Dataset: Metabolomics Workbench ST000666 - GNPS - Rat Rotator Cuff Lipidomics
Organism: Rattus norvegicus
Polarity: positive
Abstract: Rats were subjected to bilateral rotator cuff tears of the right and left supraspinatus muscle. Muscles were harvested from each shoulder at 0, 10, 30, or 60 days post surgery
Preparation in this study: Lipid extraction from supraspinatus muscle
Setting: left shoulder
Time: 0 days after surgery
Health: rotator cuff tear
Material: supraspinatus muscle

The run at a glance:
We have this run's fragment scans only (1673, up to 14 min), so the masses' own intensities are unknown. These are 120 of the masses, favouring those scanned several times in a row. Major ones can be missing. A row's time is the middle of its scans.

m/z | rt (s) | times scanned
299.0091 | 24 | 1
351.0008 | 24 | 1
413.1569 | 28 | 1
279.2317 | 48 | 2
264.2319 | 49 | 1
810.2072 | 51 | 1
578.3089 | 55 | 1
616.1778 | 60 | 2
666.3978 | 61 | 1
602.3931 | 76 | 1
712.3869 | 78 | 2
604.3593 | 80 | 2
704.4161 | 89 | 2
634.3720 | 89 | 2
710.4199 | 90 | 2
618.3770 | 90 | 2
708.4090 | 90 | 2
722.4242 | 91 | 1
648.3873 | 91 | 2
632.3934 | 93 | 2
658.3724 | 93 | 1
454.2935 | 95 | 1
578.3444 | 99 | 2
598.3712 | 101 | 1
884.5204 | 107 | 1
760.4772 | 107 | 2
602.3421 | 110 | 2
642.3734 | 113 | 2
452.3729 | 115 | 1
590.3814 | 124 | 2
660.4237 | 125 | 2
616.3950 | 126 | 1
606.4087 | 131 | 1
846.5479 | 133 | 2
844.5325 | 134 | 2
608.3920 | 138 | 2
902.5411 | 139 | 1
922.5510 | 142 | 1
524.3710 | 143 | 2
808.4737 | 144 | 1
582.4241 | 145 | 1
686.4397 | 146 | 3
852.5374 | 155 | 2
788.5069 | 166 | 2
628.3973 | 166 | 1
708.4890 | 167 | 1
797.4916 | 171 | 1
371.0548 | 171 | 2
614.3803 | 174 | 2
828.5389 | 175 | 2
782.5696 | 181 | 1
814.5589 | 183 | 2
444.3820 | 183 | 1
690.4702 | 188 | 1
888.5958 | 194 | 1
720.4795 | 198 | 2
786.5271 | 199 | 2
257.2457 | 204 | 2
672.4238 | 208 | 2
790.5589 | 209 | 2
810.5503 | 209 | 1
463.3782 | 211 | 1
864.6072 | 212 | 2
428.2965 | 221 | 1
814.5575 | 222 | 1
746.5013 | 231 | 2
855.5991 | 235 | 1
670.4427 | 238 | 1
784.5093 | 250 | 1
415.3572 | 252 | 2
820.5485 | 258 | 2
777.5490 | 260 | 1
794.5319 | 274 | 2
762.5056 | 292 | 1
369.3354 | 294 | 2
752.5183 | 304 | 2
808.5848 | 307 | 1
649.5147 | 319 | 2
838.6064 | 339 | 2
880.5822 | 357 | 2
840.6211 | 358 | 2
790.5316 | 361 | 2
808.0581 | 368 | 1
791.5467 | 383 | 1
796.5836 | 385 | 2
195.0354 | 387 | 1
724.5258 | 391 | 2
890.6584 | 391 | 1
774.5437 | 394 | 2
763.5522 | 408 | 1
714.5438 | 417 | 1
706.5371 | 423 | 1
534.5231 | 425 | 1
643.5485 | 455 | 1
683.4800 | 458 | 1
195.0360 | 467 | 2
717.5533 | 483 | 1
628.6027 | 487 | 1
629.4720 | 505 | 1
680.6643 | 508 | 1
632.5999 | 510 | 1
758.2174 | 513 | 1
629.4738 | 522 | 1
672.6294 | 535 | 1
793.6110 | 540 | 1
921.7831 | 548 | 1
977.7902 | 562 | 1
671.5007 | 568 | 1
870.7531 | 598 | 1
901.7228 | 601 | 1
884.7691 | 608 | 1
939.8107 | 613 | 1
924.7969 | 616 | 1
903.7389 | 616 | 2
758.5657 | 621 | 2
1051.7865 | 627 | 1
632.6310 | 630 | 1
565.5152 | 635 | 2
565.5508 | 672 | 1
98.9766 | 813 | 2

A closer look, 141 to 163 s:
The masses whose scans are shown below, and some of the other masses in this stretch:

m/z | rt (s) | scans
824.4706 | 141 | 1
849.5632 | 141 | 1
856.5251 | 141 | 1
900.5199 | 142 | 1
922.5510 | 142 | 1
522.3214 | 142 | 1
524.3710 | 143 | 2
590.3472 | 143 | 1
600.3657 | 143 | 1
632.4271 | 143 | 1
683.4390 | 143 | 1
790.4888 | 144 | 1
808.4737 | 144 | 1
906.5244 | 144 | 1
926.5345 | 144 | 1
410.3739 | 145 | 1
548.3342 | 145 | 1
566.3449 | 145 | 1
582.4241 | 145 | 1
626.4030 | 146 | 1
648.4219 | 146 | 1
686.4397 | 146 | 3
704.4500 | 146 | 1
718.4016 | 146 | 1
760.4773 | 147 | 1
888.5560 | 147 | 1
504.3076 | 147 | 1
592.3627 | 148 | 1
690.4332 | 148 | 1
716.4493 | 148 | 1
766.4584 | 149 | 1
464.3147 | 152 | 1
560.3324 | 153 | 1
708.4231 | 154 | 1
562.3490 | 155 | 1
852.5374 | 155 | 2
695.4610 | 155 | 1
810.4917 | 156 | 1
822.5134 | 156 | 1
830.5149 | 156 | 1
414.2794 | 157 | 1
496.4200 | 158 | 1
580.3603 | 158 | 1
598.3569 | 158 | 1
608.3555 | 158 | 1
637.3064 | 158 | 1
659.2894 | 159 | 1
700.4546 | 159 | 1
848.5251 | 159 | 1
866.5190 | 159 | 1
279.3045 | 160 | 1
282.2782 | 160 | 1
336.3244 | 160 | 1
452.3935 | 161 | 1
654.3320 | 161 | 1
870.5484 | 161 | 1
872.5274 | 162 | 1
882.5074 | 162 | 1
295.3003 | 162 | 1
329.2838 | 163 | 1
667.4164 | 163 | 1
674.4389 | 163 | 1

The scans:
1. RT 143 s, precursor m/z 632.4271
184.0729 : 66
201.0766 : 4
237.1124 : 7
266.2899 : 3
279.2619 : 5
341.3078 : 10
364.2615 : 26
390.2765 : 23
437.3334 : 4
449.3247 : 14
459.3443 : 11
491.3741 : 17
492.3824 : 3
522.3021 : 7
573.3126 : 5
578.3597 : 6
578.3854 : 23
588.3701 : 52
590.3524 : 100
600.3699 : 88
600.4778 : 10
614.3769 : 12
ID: Best ion formula, uncertain: C33H63NO8P+.

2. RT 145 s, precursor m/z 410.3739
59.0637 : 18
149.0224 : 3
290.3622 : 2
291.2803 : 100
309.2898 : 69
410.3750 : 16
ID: Formula candidates: C24H48N3O2+, score 0.12.

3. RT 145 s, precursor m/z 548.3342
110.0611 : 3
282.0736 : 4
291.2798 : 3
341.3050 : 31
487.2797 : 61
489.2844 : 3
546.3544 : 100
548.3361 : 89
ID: The ion is C27H51NO8P+. Another ion of the same compound would help confirm this.

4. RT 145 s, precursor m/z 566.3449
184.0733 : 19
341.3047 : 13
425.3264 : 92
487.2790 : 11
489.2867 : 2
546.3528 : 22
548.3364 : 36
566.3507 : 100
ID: Mass differences fit H2O to 548.3364, C2H8NO4P to 425.3264. Formula candidates: C27H53NO9P+, score 0.83. Top candidate: [M+H]+ of C27H52NO9P. Assuming C27H53NO9P+: assigned product ions: 548.3364 C27H51NO8P+, 425.3264 C25H45O5+, 341.3047 C21H41O3+.

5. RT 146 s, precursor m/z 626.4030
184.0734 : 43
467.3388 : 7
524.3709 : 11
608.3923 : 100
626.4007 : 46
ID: Best ion formula, uncertain: C30H61NO10P+. Another ion of the same compound would help confirm this.
Fragment ions:
- 626.4007 C30H61NO10P+ precursor
- 608.3923 C30H59NO9P+ loss of H2O
- 524.3709 C26H55NO7P+
- 467.3388 C27H47O6+

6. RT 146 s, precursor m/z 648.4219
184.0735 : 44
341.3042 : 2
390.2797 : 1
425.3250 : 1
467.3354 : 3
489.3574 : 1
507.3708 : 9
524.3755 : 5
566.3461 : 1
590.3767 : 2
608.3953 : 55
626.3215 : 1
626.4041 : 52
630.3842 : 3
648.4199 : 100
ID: Tentatively the lipid PS O-27:2 (C33H62NO9P, [M+H]+).
Fragment ions:
- 648.4199 C33H63NO9P+ precursor
- 608.3953 C30H59NO9P+ loss of C3H4
- 507.3708 C30H51O6+
- 467.3354 C27H47O6+
- 341.3042 C21H41O3+

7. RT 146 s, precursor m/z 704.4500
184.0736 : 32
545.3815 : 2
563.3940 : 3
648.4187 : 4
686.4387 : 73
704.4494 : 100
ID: Mass differences fit H2O to 686.4387. Formula candidates: C43H62NO7+, score 0.77. Top candidate: [M+H]+ of C43H61NO7.

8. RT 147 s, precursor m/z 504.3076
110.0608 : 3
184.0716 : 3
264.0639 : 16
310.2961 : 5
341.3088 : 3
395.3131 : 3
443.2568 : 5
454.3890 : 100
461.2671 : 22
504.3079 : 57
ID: Best ion formula, uncertain: C23H48NNaO7P+. This scan alone may not settle the call. Some main peaks are unassigned, so the spectrum may be mixed.

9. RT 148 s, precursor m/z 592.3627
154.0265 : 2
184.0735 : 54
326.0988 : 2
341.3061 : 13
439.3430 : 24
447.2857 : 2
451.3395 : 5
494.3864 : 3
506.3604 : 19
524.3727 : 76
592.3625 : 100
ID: Formula candidates: C29H55NO9P+, score 0.15.

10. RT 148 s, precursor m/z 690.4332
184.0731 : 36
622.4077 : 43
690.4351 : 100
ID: Tentatively the lipid PS 29:2 (C35H64NO10P, [M+H]+).
Fragment ions:
- 690.4351 C35H65NO10P+ precursor
- 622.4077 C31H61NO9P+ loss of C4H4O

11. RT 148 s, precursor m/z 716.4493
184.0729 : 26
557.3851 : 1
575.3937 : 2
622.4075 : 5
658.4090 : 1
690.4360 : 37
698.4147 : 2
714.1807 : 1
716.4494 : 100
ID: Tentatively the lipid PS 31:3 (C37H66NO10P, [M+H]+).
Fragment ions:
- 716.4494 C37H67NO10P+ precursor
- 690.4360 C35H65NO10P+ loss of C2H2
- 622.4075 C31H61NO9P+ loss of C6H6O

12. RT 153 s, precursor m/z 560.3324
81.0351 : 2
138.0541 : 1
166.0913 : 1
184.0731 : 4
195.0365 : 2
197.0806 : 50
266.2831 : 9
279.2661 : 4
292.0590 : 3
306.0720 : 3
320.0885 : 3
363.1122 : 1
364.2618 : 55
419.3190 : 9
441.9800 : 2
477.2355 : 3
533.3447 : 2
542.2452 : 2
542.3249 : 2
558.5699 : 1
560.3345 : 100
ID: Best ion formula, uncertain: C28H51NO8P+.
Fragment ions:
- 560.3345 C28H51NO8P+ precursor
- 542.3249 C28H49NO7P+ loss of H2O
- 320.0885 C12H19NO7P+
- 266.2831 C18H36N+
- 197.0806 C10H13O4+

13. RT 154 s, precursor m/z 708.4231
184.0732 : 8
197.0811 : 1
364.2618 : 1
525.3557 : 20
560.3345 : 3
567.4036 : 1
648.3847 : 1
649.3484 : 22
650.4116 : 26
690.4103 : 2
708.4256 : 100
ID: Level 4: C38H55FN7O5+.
Fragment ions:
- 708.4256 C38H55FN7O5+ precursor
- 690.4103 C38H53FN7O4+ loss of H2O
- 650.4116 C37H53FN5O4+ loss of CH2N2O
- 649.3484 C35H46FN6O5+ loss of C3H9N

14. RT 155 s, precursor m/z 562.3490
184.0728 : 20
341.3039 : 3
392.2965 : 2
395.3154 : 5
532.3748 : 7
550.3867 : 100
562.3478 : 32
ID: The ion is C28H53NO8P+. Another ion of the same compound would help confirm this. Some main peaks are unassigned, so the spectrum may be mixed.

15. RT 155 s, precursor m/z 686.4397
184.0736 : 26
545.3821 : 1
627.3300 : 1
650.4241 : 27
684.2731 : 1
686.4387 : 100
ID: Formula candidates: C43H60NO6+, score 0.16.

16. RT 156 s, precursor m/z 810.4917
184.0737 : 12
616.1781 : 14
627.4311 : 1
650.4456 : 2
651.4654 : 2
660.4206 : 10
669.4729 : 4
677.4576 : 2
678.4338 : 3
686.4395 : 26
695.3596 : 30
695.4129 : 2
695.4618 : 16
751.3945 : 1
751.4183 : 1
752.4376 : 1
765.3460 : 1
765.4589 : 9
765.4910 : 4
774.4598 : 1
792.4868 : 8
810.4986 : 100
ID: Mass differences fit H2O to 792.4868, C2H8NO4P to 669.4729.

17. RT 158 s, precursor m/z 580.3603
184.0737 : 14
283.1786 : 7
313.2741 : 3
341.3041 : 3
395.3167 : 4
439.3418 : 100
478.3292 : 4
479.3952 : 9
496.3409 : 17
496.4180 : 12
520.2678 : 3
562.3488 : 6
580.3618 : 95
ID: The ion is C28H55NO9P+. Class: Glycerophospholipids.
Fragment ions:
- 580.3618 C28H55NO9P+ precursor
- 562.3488 C28H53NO8P+ loss of H2O
- 496.3409 C24H51NO7P+ loss of C4H4O2
- 478.3292 C24H49NO6P+
- 439.3418 C26H47O5+
- 395.3167 C24H43O4+

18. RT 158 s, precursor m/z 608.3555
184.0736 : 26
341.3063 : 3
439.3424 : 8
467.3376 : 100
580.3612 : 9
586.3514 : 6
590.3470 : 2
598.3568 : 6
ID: Best ion formula, uncertain: C29H55NO10P+.
Fragment ions:
- 580.3612 C28H55NO9P+ loss of CO
- 467.3376 C27H47O6+
- 439.3424 C26H47O5+

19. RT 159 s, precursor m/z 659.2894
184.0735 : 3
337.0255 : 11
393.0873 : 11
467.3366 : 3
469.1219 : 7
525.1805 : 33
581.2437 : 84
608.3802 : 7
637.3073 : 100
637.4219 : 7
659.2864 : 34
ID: Best ion formula, uncertain: C33H50NaO8P2+.
Candidates for C33H50O8P2 [M+Na]+, with the chance of each:
- 0.48 CC(C)(C)c1ccc(OP2(=O)OCC3(CO2)COP(=O)(Oc2ccc(C(C)(C)C)cc2C(C)(C)C)OC3)c(C(C)(C)C)c1
- 0.52 not listed

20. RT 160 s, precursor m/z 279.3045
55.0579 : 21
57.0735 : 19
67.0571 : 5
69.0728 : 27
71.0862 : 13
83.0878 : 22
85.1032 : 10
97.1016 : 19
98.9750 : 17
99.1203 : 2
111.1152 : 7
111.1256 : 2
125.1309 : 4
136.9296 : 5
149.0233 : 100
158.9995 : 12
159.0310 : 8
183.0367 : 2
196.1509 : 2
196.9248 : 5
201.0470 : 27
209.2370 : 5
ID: The ion is C20H39+. Some main peaks are unassigned, so the spectrum may be mixed.

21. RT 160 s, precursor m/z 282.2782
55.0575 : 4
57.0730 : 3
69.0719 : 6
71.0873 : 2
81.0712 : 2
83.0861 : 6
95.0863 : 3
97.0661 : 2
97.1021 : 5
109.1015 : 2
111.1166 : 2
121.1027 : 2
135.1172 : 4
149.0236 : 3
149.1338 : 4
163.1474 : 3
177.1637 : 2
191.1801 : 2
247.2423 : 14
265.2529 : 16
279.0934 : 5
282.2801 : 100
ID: C18H36NO+; most likely C18H35NO as [M+H]+. No structure assigned.
Fragment ions:
- 282.2801 C18H36NO+ precursor
- 265.2529 C18H33O+ loss of NH3
- 247.2423 C18H31+ loss of H2O + NH3
- 135.1172 C10H15+
- 111.1166 C8H15+
- 109.1015 C8H13+
- 97.1021 C7H13+
- 95.0863 C7H11+
- 83.0861 C6H11+

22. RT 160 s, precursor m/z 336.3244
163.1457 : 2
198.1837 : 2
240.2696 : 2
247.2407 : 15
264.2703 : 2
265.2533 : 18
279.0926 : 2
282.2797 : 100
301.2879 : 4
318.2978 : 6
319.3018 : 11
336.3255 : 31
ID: Best ion formula, uncertain: C22H42NO+.
Fragment ions:
- 336.3255 C22H42NO+ precursor
- 282.2797 C18H36NO+ loss of C4H6
- 265.2533 C18H33O+ loss of C4H9N
- 247.2407 C18H31+ loss of C4H11NO

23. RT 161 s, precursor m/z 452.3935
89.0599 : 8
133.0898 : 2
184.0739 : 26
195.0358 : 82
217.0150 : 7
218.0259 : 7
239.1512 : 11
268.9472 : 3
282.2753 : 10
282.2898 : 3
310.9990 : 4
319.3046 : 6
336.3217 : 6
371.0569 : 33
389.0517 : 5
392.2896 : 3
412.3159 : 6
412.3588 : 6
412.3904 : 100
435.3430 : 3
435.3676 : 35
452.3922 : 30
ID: The ion is C24H54NO6+. This scan alone may not settle the call. Some main peaks are unassigned, so the spectrum may be mixed.

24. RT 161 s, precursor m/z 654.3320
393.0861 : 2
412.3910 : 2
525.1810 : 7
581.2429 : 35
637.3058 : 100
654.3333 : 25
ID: [M+NH4]+ of C33H50O8P2; best candidate, uncertain: CC(C)(C)c1ccc(OP2(=O)OCC3(CO2)COP(=O)(Oc2ccc(C(C)(C)C)cc2C(C)(C)C)OC3)c(C(C)(C)C)c1.
Candidates for C33H50O8P2 [M+NH4]+, with the chance of each:
- 0.63 CC(C)(C)c1ccc(OP2(=O)OCC3(CO2)COP(=O)(Oc2ccc(C(C)(C)C)cc2C(C)(C)C)OC3)c(C(C)(C)C)c1
- 0.37 not listed
Fragment ions:
- 654.3333 C33H54NO8P2+ precursor
- 637.3058 C33H51O8P2+ loss of NH3
- 581.2429 C29H43O8P2+ loss of C4H11N
- 525.1810 C25H35O8P2+

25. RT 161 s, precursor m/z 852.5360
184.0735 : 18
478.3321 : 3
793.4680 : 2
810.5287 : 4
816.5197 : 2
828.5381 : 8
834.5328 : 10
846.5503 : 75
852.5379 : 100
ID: Best ion formula, uncertain: C46H79NO11P+.

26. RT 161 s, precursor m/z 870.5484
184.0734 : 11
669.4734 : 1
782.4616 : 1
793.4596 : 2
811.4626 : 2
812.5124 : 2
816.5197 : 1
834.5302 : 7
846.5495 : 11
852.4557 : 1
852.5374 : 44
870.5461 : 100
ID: Mass differences fit H2O to 852.5374, 2 H2O to 834.5302.

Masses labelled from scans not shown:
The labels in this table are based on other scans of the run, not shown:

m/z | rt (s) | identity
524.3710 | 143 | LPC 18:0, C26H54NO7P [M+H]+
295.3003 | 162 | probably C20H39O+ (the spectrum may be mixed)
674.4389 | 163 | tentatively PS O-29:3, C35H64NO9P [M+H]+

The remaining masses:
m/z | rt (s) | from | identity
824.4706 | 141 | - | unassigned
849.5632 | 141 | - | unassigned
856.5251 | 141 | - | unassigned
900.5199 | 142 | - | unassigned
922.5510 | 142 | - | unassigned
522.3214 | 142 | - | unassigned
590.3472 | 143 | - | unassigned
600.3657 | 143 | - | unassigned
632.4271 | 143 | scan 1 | tentatively C33H63NO8P+
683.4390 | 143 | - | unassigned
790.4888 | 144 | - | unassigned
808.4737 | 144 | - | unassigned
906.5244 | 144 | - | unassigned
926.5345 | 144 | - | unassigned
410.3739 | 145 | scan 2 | unassigned
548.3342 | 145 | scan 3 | probably C27H51NO8P+
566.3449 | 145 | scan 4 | unassigned
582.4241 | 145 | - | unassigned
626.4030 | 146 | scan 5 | tentatively C30H61NO10P+
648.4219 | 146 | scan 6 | tentatively PS O-27:2, C33H62NO9P [M+H]+
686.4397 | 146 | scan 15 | unassigned
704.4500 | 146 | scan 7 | unassigned
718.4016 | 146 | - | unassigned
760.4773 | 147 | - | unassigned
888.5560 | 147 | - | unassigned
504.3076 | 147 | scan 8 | tentatively C23H48NNaO7P+ (the spectrum may be mixed)
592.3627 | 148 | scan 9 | unassigned
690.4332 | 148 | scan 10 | tentatively PS 29:2, C35H64NO10P [M+H]+
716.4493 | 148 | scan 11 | tentatively PS 31:3, C37H66NO10P [M+H]+
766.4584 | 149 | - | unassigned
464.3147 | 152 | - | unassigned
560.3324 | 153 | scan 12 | tentatively C28H51NO8P+
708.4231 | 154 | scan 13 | C38H55FN7O5+
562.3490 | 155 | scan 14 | probably C28H53NO8P+ (the spectrum may be mixed)
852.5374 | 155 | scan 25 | tentatively C46H79NO11P+
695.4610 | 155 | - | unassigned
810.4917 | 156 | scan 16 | unassigned
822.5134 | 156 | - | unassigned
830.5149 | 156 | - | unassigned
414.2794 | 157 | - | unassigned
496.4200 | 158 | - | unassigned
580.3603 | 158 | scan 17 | C28H55NO9P+
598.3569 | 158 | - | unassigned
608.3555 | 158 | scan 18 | tentatively C29H55NO10P+
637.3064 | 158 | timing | probably [M+H]+ of the molecule that gives 654.3320 (C33H50O8P2), usually a lab contaminant
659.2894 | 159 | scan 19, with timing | probably [M+Na]+ of the molecule that gives 654.3320 (C33H50O8P2), usually a lab contaminant
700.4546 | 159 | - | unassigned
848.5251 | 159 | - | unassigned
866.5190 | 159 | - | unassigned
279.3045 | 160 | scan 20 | probably C20H39+ (the spectrum may be mixed)
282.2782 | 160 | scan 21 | probably C18H35NO [M+H]+
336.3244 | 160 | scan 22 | tentatively C22H42NO+
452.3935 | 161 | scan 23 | probably C24H54NO6+ (the spectrum may be mixed)
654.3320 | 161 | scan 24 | tentatively CC(C)(C)c1ccc(OP2(=O)OCC3(CO2)COP(=O)(Oc2ccc(C(C)(C)C)cc2C(C)(C)C)OC3)c(C(C)(C)C)c1, C33H50O8P2 [M+NH4]+, usually a lab contaminant
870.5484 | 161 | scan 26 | unassigned
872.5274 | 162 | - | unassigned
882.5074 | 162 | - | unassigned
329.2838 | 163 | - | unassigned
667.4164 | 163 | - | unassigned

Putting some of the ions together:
- At 161 s, 3 masses probably come from one molecule, tentatively CC(C)(C)c1ccc(OP2(=O)OCC3(CO2)COP(=O)(Oc2ccc(C(C)(C)C)cc2C(C)(C)C)OC3)c(C(C)(C)C)c1 (C33H50O8P2), usually a lab contaminant: 654.3320 [M+NH4]+, 637.3064 [M+H]+ and 659.2894 [M+Na]+.